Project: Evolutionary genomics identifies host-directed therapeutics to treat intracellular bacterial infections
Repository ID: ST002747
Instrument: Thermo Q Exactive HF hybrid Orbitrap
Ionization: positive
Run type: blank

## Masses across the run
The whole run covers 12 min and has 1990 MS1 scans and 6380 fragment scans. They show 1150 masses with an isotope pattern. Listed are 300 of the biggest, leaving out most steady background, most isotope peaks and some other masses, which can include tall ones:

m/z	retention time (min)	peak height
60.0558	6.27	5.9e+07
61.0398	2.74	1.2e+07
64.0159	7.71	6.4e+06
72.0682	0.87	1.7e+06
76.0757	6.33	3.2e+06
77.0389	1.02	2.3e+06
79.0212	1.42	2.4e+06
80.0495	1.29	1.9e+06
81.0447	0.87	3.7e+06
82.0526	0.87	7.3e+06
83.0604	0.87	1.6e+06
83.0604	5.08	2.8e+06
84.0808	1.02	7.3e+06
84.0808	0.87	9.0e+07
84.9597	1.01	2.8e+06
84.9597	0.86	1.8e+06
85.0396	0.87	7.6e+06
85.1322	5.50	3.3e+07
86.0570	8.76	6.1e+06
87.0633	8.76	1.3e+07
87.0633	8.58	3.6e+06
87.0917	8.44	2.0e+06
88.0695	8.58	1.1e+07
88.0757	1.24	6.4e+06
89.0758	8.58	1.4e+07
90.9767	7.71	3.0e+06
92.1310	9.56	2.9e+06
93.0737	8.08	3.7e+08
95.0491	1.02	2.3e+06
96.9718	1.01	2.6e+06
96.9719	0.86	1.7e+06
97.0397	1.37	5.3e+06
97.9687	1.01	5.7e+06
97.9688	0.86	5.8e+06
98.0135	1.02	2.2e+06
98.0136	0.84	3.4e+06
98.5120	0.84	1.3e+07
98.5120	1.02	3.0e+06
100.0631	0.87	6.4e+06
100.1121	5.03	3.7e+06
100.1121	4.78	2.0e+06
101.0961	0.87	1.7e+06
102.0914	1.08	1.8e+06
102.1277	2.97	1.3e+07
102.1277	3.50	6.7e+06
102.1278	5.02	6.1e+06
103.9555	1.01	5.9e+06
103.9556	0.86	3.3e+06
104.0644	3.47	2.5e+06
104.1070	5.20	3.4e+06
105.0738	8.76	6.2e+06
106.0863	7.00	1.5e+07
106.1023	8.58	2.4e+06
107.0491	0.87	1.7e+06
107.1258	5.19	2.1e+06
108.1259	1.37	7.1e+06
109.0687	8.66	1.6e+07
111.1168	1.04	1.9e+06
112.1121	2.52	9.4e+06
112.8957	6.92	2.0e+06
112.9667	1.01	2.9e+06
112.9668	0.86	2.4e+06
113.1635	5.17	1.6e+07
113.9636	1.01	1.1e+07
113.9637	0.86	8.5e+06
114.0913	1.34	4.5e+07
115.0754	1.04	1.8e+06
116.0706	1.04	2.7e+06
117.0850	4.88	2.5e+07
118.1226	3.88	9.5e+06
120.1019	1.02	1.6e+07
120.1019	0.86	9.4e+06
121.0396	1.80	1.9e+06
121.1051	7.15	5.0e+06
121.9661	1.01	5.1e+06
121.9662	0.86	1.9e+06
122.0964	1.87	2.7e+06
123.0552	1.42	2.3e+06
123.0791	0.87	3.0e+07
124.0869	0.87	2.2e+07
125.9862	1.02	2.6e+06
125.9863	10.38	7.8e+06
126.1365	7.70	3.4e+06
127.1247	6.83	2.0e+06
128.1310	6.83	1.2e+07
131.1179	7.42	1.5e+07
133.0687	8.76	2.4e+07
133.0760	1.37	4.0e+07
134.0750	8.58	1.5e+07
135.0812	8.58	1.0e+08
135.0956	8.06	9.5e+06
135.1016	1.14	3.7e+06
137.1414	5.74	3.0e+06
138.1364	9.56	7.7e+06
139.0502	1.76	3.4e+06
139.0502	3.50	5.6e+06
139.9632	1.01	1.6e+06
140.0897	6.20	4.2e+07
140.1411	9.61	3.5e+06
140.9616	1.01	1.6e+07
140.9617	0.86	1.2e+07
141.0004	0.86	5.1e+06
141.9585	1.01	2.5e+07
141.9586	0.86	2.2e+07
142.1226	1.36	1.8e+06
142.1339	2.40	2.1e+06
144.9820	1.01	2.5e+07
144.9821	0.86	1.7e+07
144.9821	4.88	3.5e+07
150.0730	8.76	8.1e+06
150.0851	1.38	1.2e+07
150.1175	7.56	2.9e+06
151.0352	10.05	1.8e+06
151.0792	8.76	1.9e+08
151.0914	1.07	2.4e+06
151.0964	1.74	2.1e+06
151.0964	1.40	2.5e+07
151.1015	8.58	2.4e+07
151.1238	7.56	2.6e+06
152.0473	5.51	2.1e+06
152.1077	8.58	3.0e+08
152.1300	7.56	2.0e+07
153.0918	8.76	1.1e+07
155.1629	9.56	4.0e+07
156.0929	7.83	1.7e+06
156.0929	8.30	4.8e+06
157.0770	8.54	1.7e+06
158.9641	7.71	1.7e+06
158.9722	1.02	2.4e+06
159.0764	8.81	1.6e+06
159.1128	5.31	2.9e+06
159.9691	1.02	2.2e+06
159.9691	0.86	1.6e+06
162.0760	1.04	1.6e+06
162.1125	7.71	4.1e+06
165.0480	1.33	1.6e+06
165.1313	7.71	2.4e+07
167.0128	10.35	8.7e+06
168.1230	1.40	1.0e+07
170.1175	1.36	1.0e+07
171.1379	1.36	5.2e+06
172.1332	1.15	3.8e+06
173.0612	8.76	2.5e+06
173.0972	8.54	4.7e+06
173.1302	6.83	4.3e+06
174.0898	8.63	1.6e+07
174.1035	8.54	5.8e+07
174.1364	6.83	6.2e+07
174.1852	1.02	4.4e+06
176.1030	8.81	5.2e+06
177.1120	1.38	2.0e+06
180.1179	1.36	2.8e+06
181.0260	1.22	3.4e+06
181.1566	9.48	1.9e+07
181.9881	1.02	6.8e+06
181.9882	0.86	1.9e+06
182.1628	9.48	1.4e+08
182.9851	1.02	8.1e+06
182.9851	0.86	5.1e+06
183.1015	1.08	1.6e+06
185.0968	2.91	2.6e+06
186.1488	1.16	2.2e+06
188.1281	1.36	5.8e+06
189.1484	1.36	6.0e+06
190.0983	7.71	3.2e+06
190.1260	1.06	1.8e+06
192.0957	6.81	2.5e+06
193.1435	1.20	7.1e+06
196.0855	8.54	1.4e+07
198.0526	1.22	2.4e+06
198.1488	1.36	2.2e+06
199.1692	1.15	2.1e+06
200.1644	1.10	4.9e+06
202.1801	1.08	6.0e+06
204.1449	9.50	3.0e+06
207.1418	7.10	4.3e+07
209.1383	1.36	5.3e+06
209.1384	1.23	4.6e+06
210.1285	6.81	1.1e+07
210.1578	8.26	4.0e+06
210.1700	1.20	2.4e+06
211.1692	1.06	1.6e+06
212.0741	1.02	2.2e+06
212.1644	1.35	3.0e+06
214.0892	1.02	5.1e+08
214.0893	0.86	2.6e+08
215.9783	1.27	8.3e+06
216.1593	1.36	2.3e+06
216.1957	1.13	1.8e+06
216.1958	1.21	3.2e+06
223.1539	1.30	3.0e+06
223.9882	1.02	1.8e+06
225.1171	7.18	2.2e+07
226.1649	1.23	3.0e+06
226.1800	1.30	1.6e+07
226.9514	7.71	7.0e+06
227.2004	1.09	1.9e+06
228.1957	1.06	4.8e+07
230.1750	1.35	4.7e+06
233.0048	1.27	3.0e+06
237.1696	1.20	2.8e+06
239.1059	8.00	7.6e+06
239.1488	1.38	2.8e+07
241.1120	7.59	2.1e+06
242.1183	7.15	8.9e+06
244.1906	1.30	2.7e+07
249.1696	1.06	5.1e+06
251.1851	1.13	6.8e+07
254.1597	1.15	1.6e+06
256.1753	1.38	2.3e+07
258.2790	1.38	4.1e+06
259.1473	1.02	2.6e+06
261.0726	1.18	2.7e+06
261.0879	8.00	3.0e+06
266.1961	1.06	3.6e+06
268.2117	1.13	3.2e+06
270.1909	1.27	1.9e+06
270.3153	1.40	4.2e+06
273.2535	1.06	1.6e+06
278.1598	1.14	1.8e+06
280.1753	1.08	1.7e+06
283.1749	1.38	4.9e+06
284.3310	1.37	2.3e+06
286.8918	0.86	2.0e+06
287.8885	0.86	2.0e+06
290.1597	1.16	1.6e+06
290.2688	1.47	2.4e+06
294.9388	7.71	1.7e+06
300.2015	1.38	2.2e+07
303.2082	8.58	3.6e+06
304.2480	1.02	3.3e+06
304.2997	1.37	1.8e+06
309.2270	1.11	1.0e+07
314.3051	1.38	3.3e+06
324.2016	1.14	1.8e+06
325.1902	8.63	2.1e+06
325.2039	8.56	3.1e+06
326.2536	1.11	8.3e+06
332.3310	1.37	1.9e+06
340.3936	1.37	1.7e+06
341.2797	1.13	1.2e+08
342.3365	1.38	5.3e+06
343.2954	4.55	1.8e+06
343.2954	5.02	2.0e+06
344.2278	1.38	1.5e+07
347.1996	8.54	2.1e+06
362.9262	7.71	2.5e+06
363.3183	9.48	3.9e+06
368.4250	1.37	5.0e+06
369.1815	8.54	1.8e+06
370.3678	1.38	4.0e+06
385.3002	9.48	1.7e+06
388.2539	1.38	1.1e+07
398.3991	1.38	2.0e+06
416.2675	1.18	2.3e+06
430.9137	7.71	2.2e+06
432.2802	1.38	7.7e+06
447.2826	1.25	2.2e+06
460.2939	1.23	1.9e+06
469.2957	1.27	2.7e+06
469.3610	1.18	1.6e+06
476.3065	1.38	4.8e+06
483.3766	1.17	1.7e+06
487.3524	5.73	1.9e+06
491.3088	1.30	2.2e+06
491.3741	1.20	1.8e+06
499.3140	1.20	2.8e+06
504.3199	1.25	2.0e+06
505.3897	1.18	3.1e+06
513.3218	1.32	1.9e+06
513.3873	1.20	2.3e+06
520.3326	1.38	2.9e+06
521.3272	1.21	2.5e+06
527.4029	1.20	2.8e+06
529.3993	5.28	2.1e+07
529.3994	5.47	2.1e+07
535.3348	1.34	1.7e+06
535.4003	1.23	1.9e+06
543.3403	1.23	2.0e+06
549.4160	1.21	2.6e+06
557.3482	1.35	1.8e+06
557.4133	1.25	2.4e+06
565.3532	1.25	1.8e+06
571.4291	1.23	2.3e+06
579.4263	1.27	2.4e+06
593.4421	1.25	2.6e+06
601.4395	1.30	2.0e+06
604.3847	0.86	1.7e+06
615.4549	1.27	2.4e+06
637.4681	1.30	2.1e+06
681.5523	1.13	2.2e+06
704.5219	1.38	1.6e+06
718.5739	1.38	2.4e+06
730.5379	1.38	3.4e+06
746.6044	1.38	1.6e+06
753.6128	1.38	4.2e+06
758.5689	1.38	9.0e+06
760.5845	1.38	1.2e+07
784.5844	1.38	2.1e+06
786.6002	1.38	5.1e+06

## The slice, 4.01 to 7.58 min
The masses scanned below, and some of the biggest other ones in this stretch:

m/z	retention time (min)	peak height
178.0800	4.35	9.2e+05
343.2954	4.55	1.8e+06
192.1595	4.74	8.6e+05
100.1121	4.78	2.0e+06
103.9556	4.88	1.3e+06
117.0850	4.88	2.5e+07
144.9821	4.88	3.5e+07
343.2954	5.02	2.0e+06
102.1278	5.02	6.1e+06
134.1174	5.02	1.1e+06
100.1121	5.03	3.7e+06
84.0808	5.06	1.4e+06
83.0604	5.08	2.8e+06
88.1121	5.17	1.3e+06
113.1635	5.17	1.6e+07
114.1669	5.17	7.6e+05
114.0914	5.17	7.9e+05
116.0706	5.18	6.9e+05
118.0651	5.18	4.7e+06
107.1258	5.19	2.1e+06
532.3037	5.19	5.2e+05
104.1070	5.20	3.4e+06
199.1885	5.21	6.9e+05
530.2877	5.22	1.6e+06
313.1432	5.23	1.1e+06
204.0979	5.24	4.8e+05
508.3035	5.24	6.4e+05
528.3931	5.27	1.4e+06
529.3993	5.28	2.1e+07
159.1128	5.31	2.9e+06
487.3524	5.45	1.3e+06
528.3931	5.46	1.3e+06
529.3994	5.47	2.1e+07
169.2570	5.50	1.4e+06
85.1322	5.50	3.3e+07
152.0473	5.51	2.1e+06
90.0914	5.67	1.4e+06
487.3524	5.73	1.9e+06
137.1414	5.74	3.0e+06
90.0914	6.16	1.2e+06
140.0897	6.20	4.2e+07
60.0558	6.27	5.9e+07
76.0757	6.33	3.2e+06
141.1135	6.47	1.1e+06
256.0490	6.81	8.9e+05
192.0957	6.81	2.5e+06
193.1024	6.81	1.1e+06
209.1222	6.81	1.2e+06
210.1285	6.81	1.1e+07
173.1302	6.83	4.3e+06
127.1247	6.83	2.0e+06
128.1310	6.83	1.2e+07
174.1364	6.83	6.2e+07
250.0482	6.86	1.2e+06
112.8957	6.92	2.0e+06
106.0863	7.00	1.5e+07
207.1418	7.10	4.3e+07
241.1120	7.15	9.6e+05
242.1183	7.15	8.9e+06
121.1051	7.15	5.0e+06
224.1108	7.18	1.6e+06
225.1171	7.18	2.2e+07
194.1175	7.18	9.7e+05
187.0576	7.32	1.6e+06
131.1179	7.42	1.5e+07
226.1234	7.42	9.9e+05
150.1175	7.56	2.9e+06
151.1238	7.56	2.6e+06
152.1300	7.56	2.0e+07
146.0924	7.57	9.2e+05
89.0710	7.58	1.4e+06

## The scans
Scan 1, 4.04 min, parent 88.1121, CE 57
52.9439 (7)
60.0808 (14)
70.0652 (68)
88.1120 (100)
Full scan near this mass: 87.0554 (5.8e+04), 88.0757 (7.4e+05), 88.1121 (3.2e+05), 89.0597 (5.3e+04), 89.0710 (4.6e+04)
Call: Likely formula C5H13N ([M+H]+, ion C5H14N+). The spectrum may be mixed.

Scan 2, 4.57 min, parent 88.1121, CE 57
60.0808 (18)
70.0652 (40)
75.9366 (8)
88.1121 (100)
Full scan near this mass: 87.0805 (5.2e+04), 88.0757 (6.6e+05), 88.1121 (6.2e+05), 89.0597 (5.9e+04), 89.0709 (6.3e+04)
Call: Likely formula C5H13N ([M+H]+, ion C5H14N+). The spectrum may be mixed.

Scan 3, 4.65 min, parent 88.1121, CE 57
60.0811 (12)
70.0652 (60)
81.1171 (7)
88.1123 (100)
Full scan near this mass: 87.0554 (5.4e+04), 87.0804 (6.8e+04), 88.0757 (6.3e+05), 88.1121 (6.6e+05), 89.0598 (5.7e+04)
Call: Likely formula C5H13N ([M+H]+, ion C5H14N+). The spectrum may be mixed.

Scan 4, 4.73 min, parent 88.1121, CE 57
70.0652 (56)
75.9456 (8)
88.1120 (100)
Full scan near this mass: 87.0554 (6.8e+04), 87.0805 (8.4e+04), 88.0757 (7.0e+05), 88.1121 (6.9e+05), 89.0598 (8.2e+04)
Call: Ion formula C5H14N+; adduct and structure open. A better scan would help confirm this. The spectrum may be mixed.

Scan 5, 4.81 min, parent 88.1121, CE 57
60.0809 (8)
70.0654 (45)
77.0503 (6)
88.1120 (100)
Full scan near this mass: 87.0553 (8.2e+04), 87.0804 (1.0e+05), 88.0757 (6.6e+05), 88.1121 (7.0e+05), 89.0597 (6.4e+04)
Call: Ion formula C5H14N+; adduct and structure open. A better scan would help confirm this. The spectrum may be mixed.

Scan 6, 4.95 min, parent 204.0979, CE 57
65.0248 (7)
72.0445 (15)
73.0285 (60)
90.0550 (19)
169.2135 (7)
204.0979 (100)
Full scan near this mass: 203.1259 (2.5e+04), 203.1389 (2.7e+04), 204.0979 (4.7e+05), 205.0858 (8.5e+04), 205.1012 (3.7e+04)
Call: Ion formula C7H14N3O4+; adduct and structure open.
Fragment ions:
72.0445 C3H6NO+ (C4H8N2O3 lost)
73.0285 C3H5O2+ (C4H9N3O2 lost)
90.0550 C3H8NO2+ (C4H6N2O2 lost)
204.0979 precursor

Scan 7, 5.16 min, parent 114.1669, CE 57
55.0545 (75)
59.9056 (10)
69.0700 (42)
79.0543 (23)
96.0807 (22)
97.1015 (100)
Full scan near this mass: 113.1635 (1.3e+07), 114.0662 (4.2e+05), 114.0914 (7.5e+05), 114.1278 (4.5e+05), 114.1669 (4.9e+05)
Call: Not annotated. The spectrum may be mixed.

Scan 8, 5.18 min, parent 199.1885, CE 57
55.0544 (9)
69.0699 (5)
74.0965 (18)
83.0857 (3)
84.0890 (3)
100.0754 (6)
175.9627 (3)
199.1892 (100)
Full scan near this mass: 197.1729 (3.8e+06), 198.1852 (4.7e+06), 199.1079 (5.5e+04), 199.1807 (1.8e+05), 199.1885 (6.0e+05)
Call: [M+H]+ of C12H23NO; best candidate, uncertain: Azacyclotridecan-2-one, O=C1CCCCCCCCCCCN1. The selected precursor is its M+1 isotope peak.

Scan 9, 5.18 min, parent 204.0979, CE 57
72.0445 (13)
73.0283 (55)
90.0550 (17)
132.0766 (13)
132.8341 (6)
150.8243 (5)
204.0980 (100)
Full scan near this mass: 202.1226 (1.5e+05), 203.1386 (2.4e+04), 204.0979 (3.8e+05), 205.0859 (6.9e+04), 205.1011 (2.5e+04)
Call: Best ion formula, uncertain: C7H14N3O4+.
Fragment ions:
72.0445 C3H6NO+ (C4H8N2O3 lost)
73.0283 C3H5O2+ (C4H9N3O2 lost)
90.0550 C3H8NO2+ (C4H6N2O2 lost)
132.0766 C4H10N3O2+ (C3H4O2 lost)
204.0980 precursor

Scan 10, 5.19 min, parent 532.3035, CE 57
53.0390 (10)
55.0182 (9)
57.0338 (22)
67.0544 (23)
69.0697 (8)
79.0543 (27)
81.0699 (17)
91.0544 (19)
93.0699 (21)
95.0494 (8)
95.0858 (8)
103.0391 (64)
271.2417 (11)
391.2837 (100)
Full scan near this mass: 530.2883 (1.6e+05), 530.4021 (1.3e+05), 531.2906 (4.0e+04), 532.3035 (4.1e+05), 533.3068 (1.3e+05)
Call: Ion formula C26H47NO8P+; adduct and structure open. Class: Glycerophospholipids.
Fragment ions:
53.0390 C4H5+
55.0182 C3H3O+
57.0338 C3H5O+
67.0544 C5H7+
69.0697 C5H9+
79.0543 C6H7+
81.0699 C6H9+
91.0544 C7H7+
93.0699 C7H9+
95.0494 C6H7O+
95.0858 C7H11+
103.0391 C4H7O3+
271.2417 C20H31+
391.2837 C24H39O4+ (C2H8NO4P lost)

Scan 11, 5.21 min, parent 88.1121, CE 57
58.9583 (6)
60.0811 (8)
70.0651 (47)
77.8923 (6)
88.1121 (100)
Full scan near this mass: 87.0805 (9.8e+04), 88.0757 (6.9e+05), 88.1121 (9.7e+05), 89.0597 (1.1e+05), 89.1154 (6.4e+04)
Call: Ion formula C5H14N+; adduct and structure open. A better scan would help confirm this.

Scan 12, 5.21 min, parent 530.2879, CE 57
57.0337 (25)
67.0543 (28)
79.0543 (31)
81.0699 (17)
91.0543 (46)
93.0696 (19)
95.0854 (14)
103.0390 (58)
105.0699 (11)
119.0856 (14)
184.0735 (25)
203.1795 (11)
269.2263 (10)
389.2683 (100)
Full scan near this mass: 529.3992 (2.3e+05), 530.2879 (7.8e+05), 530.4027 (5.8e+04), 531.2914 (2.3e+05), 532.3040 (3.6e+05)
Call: Ion formula C26H45NO8P+; adduct and structure open.
Fragment ions:
57.0337 C3H5O+
67.0543 C5H7+
79.0543 C6H7+
81.0699 C6H9+
91.0543 C7H7+
93.0696 C7H9+
95.0854 C7H11+
103.0390 C4H7O3+
105.0699 C8H9+
119.0856 C9H11+
184.0735 C5H15NO4P+
203.1795 C15H23+
269.2263 C20H29+
389.2683 C24H37O4+ (C2H8NO4P lost)

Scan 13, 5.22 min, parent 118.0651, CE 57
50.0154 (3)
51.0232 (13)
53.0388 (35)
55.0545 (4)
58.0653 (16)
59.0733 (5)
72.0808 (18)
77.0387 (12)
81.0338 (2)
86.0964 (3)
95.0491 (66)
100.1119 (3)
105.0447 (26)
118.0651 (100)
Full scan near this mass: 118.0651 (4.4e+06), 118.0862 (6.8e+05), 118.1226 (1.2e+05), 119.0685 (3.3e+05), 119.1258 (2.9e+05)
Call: Ion formula C8H8N+; adduct and structure open.

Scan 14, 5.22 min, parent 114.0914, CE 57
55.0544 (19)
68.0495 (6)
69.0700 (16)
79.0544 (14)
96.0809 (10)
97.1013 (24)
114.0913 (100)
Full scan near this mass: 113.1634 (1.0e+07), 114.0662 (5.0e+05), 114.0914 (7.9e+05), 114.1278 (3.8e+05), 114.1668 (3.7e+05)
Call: Likely formula C6H11NO ([M+H]+, ion C6H12NO+). The spectrum may be mixed.
Fragment ions:
55.0544 C4H7+ (C2H5NO lost)
68.0495 C4H6N+ (C2H6O lost)
69.0700 C5H9+ (CH3NO lost)
79.0544 C6H7+ (H2O + NH3 lost)
96.0809 C6H10N+ (H2O lost)
114.0913 precursor
Possible structures for C6H11NO [M+H]+ (probability):
Caprolactam, OC1=NCCCCC1 38%
none of these 62%

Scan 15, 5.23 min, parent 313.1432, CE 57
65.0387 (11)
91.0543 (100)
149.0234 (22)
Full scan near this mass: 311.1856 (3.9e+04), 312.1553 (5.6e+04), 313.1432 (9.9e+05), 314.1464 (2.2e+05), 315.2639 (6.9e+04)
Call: Likely Benzyl butyl phthalate, CCCCOC(=O)c1ccccc1C(=O)OCc1ccccc1 or a close isomer (C19H20O4, [M+H]+).
Fragment ions:
65.0387 C5H5+
91.0543 C7H7+
149.0234 C8H5O3+ (C11H16O lost)

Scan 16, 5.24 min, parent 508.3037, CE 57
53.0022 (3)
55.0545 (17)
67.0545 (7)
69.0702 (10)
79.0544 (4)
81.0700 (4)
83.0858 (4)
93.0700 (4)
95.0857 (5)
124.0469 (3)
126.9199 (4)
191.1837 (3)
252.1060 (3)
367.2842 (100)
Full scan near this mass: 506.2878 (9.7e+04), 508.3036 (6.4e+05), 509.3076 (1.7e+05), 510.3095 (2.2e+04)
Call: Ion formula C24H47NO8P+; adduct and structure open.
Fragment ions:
55.0545 C4H7+
67.0545 C5H7+
69.0702 C5H9+
79.0544 C6H7+
95.0857 C7H11+
367.2842 C22H39O4+ (C2H8NO4P lost)

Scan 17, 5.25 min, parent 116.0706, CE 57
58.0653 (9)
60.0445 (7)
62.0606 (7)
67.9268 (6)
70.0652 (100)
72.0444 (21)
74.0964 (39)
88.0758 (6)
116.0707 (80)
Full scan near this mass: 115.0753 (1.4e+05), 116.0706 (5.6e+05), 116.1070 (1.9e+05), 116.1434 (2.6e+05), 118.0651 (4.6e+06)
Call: Likely Proline, O=C(O)C1CCCN1 or a close isomer (C5H9NO2, [M+H]+).
Fragment ions:
58.0653 C3H8N+ (C2H2O2 lost)
60.0445 C2H6NO+ (C3H4O lost)
62.0606 C2H8NO+ (C3H2O lost)
70.0652 C4H8N+ (CH2O2 lost)
72.0444 C3H6NO+ (C2H4O lost)
88.0758 C4H10NO+ (CO lost)
116.0707 precursor
Possible structures for C5H9NO2 [M+H]+ (probability):
Proline, O=C(O)C1CCCN1 50%
2-(prop-1-enylamino)acetic acid, CC=CNCC(=O)O 3%
none of these 47%

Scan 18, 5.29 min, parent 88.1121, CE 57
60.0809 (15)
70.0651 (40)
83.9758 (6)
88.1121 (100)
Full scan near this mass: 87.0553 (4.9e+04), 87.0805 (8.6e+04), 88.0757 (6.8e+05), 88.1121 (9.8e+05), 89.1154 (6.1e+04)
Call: Ion formula C5H14N+; adduct and structure open. May be an in-source fragment.

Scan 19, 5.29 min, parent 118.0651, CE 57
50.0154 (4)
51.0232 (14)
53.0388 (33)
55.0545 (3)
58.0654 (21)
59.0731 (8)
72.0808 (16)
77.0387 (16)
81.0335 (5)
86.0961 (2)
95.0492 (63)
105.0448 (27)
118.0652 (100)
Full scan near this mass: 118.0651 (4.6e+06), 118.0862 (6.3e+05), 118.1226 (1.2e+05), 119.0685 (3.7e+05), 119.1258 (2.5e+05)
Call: Ion formula C8H8N+; adduct and structure open.

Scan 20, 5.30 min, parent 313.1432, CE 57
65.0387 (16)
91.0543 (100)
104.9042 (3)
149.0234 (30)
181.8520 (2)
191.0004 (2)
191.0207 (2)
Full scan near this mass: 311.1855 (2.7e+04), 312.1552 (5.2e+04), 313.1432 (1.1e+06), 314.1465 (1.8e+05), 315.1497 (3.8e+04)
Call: Likely Benzyl butyl phthalate, CCCCOC(=O)c1ccccc1C(=O)OCc1ccccc1 or a close isomer (C19H20O4, [M+H]+).
Fragment ions:
65.0387 C5H5+
91.0543 C7H7+
149.0234 C8H5O3+ (C11H16O lost)

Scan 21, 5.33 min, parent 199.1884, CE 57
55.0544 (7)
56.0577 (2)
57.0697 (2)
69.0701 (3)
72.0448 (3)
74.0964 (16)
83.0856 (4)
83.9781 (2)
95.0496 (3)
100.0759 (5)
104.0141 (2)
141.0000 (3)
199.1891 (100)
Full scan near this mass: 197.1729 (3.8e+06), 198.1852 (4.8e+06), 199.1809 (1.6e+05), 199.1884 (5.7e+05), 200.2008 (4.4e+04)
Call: [M+H]+ of C12H23NO; best candidate, uncertain: Azacyclotridecan-2-one, O=C1CCCCCCCCCCCN1. The selected precursor is its M+1 isotope peak.

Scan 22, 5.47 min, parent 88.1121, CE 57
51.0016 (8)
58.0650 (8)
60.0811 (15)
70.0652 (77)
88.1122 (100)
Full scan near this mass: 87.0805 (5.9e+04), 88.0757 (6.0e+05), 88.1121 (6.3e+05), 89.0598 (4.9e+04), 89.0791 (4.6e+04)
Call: Likely formula C5H13N ([M+H]+, ion C5H14N+). The spectrum may be mixed.

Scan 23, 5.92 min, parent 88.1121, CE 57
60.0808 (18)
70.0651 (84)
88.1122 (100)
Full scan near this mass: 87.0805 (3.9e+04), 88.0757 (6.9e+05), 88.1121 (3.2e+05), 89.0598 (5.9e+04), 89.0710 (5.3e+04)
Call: Likely formula C5H13N ([M+H]+, ion C5H14N+). The spectrum may be mixed.

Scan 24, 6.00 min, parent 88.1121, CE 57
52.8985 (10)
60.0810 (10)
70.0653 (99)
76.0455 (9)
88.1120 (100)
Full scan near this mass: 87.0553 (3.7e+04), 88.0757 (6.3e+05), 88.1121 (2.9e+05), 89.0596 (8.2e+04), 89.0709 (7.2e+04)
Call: Ion formula C5H14N+; adduct and structure open. A better scan would help confirm this. The spectrum may be mixed.

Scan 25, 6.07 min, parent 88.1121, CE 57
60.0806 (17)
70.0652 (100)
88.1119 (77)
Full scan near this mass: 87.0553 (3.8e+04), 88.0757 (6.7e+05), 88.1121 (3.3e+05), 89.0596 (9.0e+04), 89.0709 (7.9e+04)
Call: Likely formula C5H13N ([M+H]+, ion C5H14N+). The spectrum may be mixed.

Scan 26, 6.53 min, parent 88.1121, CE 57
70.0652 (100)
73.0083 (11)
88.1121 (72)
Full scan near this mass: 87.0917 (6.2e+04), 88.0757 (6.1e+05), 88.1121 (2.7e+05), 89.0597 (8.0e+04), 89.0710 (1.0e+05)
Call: Ion formula C5H14N+; adduct and structure open. A better scan would help confirm this. The spectrum may be mixed.

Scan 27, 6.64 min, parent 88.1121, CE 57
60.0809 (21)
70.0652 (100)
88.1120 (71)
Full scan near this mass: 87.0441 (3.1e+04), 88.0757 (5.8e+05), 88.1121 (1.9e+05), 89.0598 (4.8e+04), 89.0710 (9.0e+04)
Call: Likely formula C5H13N ([M+H]+, ion C5H14N+). The spectrum may be mixed.

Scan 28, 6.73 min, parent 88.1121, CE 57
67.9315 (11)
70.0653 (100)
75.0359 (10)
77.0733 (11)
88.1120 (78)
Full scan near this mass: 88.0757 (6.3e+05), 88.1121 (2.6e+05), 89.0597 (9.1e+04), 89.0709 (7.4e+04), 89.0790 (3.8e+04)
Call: Ion formula C5H14N+; adduct and structure open. The spectrum may be mixed.

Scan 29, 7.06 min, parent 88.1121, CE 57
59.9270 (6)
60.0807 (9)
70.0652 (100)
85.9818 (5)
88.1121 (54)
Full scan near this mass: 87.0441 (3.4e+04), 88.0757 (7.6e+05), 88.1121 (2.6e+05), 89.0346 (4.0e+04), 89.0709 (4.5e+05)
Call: Ion formula C5H14N+; adduct and structure open. A better scan would help confirm this. The spectrum may be mixed.

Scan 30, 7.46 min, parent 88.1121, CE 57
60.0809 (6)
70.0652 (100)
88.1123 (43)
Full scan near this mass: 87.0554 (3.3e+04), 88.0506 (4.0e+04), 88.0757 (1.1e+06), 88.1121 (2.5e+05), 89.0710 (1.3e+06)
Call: Ion formula C5H14N+; adduct and structure open. The spectrum may be mixed.

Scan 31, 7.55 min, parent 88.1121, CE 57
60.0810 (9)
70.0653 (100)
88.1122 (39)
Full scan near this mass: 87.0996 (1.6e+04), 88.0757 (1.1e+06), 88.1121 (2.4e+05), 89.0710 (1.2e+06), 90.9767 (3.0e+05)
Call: Ion formula C5H14N+; adduct and structure open. The spectrum may be mixed.

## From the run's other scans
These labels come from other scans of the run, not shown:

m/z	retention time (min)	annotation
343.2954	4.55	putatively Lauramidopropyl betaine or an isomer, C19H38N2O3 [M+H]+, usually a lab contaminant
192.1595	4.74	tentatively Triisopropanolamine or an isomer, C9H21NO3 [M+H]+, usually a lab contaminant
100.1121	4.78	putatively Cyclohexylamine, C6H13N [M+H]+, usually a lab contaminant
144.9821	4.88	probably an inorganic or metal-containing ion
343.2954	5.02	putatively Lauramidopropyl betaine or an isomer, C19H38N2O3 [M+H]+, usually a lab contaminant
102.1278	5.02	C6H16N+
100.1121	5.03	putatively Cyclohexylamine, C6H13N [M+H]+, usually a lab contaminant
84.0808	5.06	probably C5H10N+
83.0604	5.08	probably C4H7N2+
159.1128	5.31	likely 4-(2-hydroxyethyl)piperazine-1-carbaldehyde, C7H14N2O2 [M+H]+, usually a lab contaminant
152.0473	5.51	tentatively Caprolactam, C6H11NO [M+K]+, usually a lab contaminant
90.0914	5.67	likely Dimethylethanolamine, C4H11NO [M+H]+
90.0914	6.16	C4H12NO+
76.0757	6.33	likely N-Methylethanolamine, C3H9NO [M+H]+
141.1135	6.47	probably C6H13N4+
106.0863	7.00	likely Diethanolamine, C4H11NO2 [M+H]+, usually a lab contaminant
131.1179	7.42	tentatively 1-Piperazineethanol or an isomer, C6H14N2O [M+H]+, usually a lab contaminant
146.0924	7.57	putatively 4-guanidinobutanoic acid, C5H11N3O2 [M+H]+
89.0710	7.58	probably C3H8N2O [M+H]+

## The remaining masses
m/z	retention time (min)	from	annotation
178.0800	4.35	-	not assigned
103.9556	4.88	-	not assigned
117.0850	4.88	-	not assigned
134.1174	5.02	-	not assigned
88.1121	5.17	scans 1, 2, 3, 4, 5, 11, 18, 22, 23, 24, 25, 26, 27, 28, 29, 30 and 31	probably C5H13N [M+H]+ (the spectrum may be mixed)
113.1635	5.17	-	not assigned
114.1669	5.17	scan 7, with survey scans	probably an isotope peak of 113.1635
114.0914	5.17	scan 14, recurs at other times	probably C6H11NO [M+H]+ (the spectrum may be mixed) (perhaps background, or a peak's tail)
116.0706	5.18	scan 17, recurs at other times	likely Proline or an isomer, C5H9NO2 [M+H]+ (perhaps background, or a peak's tail)
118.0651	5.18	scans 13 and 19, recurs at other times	probably C8H8N+ (perhaps background, or a peak's tail)
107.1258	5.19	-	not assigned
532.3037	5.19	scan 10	C26H47NO8P+
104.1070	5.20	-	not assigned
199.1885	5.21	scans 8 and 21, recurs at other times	perhaps an isotope peak of C12H24NO+ (perhaps background, or a peak's tail)
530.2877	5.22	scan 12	C26H45NO8P+
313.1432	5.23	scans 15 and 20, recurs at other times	likely Benzyl butyl phthalate or an isomer, C19H20O4 [M+H]+, usually a lab contaminant (perhaps background, or a peak's tail)
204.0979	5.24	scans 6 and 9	C7H14N3O4+
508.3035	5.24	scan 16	C24H47NO8P+
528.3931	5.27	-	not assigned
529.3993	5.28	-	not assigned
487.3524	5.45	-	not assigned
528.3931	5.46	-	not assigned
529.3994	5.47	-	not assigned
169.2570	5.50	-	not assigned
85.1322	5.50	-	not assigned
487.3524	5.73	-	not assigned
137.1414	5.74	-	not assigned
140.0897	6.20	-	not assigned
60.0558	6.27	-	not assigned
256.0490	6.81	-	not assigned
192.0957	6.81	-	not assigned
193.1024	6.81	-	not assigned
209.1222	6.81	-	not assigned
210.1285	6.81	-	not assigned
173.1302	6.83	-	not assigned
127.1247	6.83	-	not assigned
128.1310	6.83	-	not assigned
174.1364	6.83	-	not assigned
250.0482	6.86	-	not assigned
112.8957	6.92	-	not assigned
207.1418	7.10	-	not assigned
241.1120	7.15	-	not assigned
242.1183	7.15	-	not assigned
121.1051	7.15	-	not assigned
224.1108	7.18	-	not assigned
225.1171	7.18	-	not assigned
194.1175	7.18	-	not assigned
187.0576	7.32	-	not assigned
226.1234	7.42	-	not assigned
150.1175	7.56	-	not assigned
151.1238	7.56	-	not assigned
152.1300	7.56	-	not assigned